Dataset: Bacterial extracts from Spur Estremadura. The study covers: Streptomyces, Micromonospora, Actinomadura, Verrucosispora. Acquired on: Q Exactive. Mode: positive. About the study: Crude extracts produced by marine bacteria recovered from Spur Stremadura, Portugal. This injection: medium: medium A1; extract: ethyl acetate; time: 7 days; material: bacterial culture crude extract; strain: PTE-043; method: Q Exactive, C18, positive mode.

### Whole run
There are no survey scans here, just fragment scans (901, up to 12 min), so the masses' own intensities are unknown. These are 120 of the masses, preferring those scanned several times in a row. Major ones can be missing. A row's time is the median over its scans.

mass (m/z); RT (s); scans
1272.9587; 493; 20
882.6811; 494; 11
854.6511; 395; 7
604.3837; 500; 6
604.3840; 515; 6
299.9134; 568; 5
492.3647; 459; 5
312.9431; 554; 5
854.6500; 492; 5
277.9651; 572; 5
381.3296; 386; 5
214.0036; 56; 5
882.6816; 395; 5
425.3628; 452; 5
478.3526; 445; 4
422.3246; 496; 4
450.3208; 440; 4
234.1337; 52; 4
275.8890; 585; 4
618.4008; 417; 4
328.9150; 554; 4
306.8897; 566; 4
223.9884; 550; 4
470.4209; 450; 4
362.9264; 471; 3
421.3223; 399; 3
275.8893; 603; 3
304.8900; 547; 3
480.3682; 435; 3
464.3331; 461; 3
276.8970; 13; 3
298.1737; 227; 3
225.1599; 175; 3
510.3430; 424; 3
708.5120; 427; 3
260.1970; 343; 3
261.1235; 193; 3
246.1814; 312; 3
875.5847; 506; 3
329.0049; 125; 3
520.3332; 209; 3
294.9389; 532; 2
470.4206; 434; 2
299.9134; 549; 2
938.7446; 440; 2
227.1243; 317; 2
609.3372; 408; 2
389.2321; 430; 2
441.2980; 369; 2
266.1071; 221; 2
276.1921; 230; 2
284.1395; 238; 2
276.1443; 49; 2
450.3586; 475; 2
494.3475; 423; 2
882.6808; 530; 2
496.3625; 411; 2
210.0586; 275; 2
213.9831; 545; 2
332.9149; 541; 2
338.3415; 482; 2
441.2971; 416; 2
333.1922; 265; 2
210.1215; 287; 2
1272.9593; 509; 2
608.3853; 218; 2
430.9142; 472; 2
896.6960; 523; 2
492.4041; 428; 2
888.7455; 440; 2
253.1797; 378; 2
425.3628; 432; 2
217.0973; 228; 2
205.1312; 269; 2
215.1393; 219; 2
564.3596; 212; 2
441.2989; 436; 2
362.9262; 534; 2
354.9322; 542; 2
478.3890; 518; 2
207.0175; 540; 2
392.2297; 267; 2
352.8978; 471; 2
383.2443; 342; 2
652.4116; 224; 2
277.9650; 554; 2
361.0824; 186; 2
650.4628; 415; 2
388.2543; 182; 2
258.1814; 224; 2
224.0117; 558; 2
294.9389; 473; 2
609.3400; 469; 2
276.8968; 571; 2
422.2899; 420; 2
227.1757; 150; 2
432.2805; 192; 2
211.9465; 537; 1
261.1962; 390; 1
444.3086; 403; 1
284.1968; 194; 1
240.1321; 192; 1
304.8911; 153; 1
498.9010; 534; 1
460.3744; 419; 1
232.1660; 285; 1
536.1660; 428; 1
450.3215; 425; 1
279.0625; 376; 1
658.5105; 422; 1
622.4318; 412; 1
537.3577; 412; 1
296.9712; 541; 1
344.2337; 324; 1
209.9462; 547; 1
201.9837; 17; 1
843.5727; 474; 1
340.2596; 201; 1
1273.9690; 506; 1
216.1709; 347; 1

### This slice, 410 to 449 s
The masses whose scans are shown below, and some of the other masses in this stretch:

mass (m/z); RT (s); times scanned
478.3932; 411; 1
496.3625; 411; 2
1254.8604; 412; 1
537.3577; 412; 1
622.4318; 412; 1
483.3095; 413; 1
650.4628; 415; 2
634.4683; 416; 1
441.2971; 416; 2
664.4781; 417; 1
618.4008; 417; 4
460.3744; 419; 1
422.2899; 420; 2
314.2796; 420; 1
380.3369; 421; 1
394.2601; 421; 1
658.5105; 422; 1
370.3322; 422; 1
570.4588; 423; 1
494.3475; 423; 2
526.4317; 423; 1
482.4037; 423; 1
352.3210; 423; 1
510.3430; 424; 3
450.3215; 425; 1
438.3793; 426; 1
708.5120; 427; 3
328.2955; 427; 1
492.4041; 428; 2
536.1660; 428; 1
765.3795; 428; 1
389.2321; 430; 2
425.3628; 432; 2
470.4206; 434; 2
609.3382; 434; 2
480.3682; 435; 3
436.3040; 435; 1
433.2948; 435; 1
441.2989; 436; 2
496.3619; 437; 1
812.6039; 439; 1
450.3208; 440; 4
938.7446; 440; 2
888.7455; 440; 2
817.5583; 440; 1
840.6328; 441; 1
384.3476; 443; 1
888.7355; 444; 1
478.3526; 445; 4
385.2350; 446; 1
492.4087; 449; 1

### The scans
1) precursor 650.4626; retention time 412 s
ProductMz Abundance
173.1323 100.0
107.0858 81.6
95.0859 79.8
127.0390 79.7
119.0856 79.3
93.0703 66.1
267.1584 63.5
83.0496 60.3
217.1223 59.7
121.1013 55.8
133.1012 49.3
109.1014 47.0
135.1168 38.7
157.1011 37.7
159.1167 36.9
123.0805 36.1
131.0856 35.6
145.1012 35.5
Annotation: C37H64NO8+; most likely C37H60O8 as [M+NH4]+. No structure assigned. (p = 0.72)

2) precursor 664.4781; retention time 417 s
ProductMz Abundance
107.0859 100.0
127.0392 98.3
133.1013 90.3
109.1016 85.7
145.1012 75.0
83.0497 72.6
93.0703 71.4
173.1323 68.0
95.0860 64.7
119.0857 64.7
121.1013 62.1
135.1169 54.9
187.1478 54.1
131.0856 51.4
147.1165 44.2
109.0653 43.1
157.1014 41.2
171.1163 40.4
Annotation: Best ion formula, uncertain: C38H66NO8+. (p = 0.59)

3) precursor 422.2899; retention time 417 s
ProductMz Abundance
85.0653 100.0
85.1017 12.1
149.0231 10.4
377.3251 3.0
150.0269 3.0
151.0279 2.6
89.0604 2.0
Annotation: Best ion formula, uncertain: C24H40NO5+. (p = 0.80)

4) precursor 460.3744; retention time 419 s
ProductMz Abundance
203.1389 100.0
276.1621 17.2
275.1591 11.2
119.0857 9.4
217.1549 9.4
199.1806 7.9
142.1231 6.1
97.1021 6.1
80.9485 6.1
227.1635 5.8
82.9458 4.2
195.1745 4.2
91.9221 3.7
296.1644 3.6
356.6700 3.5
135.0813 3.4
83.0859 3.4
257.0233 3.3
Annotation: By mass alone: 142.1231 C8H16NO+, 119.0857 C9H11+, 97.1021 C7H13+. Ranked ion formulas (unconfirmed): C24H50N3O5+, score 0.39. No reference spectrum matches.

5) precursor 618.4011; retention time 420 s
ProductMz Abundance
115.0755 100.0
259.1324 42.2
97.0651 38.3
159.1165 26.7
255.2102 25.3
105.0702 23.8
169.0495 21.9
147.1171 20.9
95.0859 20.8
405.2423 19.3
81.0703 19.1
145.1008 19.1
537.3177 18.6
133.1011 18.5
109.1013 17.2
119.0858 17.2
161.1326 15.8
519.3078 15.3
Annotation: Best ion formula, uncertain: C35H56NO8+. (p = 0.63)

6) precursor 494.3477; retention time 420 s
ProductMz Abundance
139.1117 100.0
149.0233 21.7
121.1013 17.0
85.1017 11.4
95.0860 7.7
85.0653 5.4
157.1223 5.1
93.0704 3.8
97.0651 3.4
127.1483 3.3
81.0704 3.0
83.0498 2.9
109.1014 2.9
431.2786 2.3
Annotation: Ion formula C28H48NO6+; adduct and structure open. (p = 0.98)

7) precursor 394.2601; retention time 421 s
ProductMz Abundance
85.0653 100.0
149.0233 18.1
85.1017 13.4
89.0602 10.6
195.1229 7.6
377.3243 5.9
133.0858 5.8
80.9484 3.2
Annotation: C22H36NO5+; most likely C22H32O5 as [M+NH4]+. No structure assigned. (p = 0.90). Class: Benzene and substituted derivatives.
Chance of each structure for C22H32O5 [M+NH4]+:
- 0.31 1-O-nonyl 2-O-(oxolan-2-ylmethyl) benzene-1,2-dicarboxylate, CCCCCCCCCOC(=O)c1ccccc1C(=O)OCC1CCCO1
- 0.69 something else

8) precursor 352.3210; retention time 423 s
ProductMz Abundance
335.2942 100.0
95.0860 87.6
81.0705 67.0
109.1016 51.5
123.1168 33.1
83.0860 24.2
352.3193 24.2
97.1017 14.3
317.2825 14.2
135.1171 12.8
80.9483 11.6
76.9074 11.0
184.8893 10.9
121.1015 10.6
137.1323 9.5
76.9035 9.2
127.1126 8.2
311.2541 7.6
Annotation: Ion formula C22H42NO2+; adduct and structure open. (p = 1.00)

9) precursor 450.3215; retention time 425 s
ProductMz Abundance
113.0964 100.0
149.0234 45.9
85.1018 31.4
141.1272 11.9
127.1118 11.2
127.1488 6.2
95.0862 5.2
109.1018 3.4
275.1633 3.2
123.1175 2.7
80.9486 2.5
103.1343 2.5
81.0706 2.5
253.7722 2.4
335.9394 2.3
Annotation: Ion formula C26H44NO5+; adduct and structure open. (p = 0.99) Class: Benzene and substituted derivatives.

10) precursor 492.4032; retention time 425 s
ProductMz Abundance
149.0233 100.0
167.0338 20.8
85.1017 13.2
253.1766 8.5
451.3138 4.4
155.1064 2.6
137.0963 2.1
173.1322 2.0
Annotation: C30H54NO4+; most likely C30H50O4 as [M+NH4]+. No structure assigned. (p = 0.91). Class: Benzene and substituted derivatives.
Chance of each structure for C30H50O4 [M+NH4]+:
- 0.04 Diundecyl phthalate, CCCCCCCCCCCOC(=O)c1ccccc1C(=O)OCCCCCCCCCCC
- 0.03 bis(9-methyldecyl) benzene-1,4-dicarboxylate, CC(C)CCCCCCCCOC(=O)c1ccc(C(=O)OCCCCCCCCC(C)C)cc1
- 0.03 CCCCCCCCCCCCOC(=O)c1ccc(C(=O)OCCCCCCCCCC)cc1 (in silico)
- 0.90 something else

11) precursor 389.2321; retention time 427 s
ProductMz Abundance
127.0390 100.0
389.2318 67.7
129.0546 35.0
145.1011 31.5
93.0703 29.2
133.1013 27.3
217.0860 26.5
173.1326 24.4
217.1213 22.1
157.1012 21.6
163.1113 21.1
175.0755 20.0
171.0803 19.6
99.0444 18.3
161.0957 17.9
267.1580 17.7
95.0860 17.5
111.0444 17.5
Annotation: Ion formula C23H33O5+; adduct and structure open. (p = 1.00)

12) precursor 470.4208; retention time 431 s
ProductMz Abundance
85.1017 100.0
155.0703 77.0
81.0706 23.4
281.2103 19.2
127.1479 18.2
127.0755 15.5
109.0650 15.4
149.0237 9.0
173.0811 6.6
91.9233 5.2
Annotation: Ion formula C28H56NO4+; adduct and structure open. (p = 1.00)

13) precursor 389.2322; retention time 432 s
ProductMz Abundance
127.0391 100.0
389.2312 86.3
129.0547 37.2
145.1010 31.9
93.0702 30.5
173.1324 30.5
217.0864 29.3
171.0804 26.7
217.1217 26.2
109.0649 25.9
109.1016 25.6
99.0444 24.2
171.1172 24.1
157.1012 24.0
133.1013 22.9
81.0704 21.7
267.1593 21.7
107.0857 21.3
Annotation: Ion formula C23H33O5+; adduct and structure open. (p = 1.00)

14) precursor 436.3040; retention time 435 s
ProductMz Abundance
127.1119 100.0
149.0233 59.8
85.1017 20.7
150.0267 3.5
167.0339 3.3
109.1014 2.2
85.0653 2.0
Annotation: C25H42NO5+; most likely C25H38O5 as [M+NH4]+. No structure assigned. (p = 0.94)

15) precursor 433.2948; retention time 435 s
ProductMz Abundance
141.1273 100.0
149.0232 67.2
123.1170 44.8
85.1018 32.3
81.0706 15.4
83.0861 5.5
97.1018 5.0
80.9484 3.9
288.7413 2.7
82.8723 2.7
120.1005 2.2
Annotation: C26H41O5+; most likely C26H40O5 as [M+H]+. No structure assigned. (p = 0.83) Class: Benzene and substituted derivatives.

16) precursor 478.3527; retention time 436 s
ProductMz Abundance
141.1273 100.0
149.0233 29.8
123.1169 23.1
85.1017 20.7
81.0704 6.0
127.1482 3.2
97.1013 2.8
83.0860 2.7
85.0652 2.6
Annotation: Best ion formula, uncertain: C28H48NO5+. (p = 0.81)

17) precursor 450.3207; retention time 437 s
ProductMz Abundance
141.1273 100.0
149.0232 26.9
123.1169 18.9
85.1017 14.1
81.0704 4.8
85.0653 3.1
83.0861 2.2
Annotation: Comes out with scan 15, and together they fit one molecule, C26H40O5, as [M+H]+ there and [M+NH4]+ here. The ion is then C26H44NO5+.

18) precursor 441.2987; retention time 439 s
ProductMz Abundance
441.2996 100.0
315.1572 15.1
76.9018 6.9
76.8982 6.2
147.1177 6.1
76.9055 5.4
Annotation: Best ion formula, uncertain: C26H42NaO4+. (p = 0.54)

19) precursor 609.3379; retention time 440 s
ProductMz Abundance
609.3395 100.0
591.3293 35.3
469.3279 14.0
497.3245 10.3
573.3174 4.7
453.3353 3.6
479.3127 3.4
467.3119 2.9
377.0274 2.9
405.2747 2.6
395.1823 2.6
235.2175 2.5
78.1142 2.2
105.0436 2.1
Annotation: Neutral losses: H2O to 591.3293, 2 H2O to 573.3174. Best ion formula, uncertain: C34H50NaO8+. This ion alone may not settle the call. (p = 0.56)

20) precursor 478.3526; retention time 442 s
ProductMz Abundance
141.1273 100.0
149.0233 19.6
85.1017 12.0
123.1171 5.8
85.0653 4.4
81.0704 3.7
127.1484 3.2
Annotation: Best ion formula, uncertain: C28H48NO5+. (p = 0.81)

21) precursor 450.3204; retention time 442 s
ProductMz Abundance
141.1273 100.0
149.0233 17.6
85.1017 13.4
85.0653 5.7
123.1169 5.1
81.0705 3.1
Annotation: Comes out with scan 15, and together they fit one molecule, C26H40O5, as [M+H]+ there and [M+NH4]+ here. That would make the ion C26H44NO5+.

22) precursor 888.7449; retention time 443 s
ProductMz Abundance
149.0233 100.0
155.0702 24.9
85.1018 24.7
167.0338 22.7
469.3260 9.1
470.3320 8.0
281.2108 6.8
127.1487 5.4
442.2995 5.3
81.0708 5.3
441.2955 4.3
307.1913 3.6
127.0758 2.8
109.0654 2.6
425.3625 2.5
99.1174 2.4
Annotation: By mass alone: 127.1487 C9H19+, 85.1018 C6H13+. Formula: undetermined. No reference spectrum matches.

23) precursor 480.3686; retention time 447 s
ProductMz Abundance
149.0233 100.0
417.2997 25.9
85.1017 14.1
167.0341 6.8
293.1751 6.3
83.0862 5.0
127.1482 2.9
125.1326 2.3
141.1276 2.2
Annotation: C28H50NO5+; most likely C28H46O5 as [M+NH4]+. No structure assigned. (p = 0.86) Class: Benzene and substituted derivatives.

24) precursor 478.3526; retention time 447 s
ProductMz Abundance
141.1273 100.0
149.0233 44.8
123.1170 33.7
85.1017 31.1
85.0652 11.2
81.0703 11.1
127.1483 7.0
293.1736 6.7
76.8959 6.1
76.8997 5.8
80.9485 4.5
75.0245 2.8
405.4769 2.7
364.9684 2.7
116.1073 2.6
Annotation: Best ion formula, uncertain: C28H48NO5+. (p = 0.81)

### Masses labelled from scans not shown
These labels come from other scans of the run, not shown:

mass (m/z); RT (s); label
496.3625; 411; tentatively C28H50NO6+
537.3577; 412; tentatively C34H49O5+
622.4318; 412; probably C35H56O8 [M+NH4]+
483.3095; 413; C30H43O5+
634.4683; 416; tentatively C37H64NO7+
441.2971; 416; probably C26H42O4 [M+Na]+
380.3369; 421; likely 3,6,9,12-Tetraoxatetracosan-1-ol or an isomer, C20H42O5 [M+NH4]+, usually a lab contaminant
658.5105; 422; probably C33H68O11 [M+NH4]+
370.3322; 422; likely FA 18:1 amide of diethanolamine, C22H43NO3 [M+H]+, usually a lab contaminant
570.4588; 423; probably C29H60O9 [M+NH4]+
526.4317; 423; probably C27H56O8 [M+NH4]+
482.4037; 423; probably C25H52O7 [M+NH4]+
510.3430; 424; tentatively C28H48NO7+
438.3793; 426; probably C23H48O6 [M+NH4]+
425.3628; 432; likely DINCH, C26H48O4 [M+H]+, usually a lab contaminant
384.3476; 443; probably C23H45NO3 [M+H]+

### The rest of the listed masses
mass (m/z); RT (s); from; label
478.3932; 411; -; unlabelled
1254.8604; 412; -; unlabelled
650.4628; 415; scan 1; probably C37H60O8 [M+NH4]+
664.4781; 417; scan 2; tentatively C38H66NO8+
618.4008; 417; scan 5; tentatively C35H56NO8+
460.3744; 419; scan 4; unlabelled
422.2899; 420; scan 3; tentatively C24H40NO5+
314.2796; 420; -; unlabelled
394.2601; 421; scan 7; probably C22H32O5 [M+NH4]+
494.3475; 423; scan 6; C28H48NO6+
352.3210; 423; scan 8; C22H42NO2+
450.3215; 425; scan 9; C26H44NO5+
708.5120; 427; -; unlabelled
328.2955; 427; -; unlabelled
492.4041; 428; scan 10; probably C30H50O4 [M+NH4]+
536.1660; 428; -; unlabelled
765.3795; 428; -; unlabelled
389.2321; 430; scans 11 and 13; C23H33O5+
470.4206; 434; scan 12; C28H56NO4+
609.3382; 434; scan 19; tentatively C34H50NaO8+
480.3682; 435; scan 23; probably C28H46O5 [M+NH4]+
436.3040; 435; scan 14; probably C25H38O5 [M+NH4]+
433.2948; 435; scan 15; probably C26H40O5 [M+H]+
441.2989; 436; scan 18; tentatively C26H42NaO4+
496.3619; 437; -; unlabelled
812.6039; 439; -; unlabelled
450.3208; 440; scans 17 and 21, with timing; probably [M+NH4]+ of the molecule that gives 433.2948 (C26H40O5)
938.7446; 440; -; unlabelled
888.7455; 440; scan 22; unlabelled
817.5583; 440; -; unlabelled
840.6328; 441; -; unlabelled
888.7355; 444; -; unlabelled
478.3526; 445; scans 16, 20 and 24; tentatively C28H48NO5+
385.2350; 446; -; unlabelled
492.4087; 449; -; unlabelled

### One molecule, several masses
- At 435 s, 2 masses probably come from one molecule, C26H40O5: 433.2948 [M+H]+ and 450.3208 [M+NH4]+.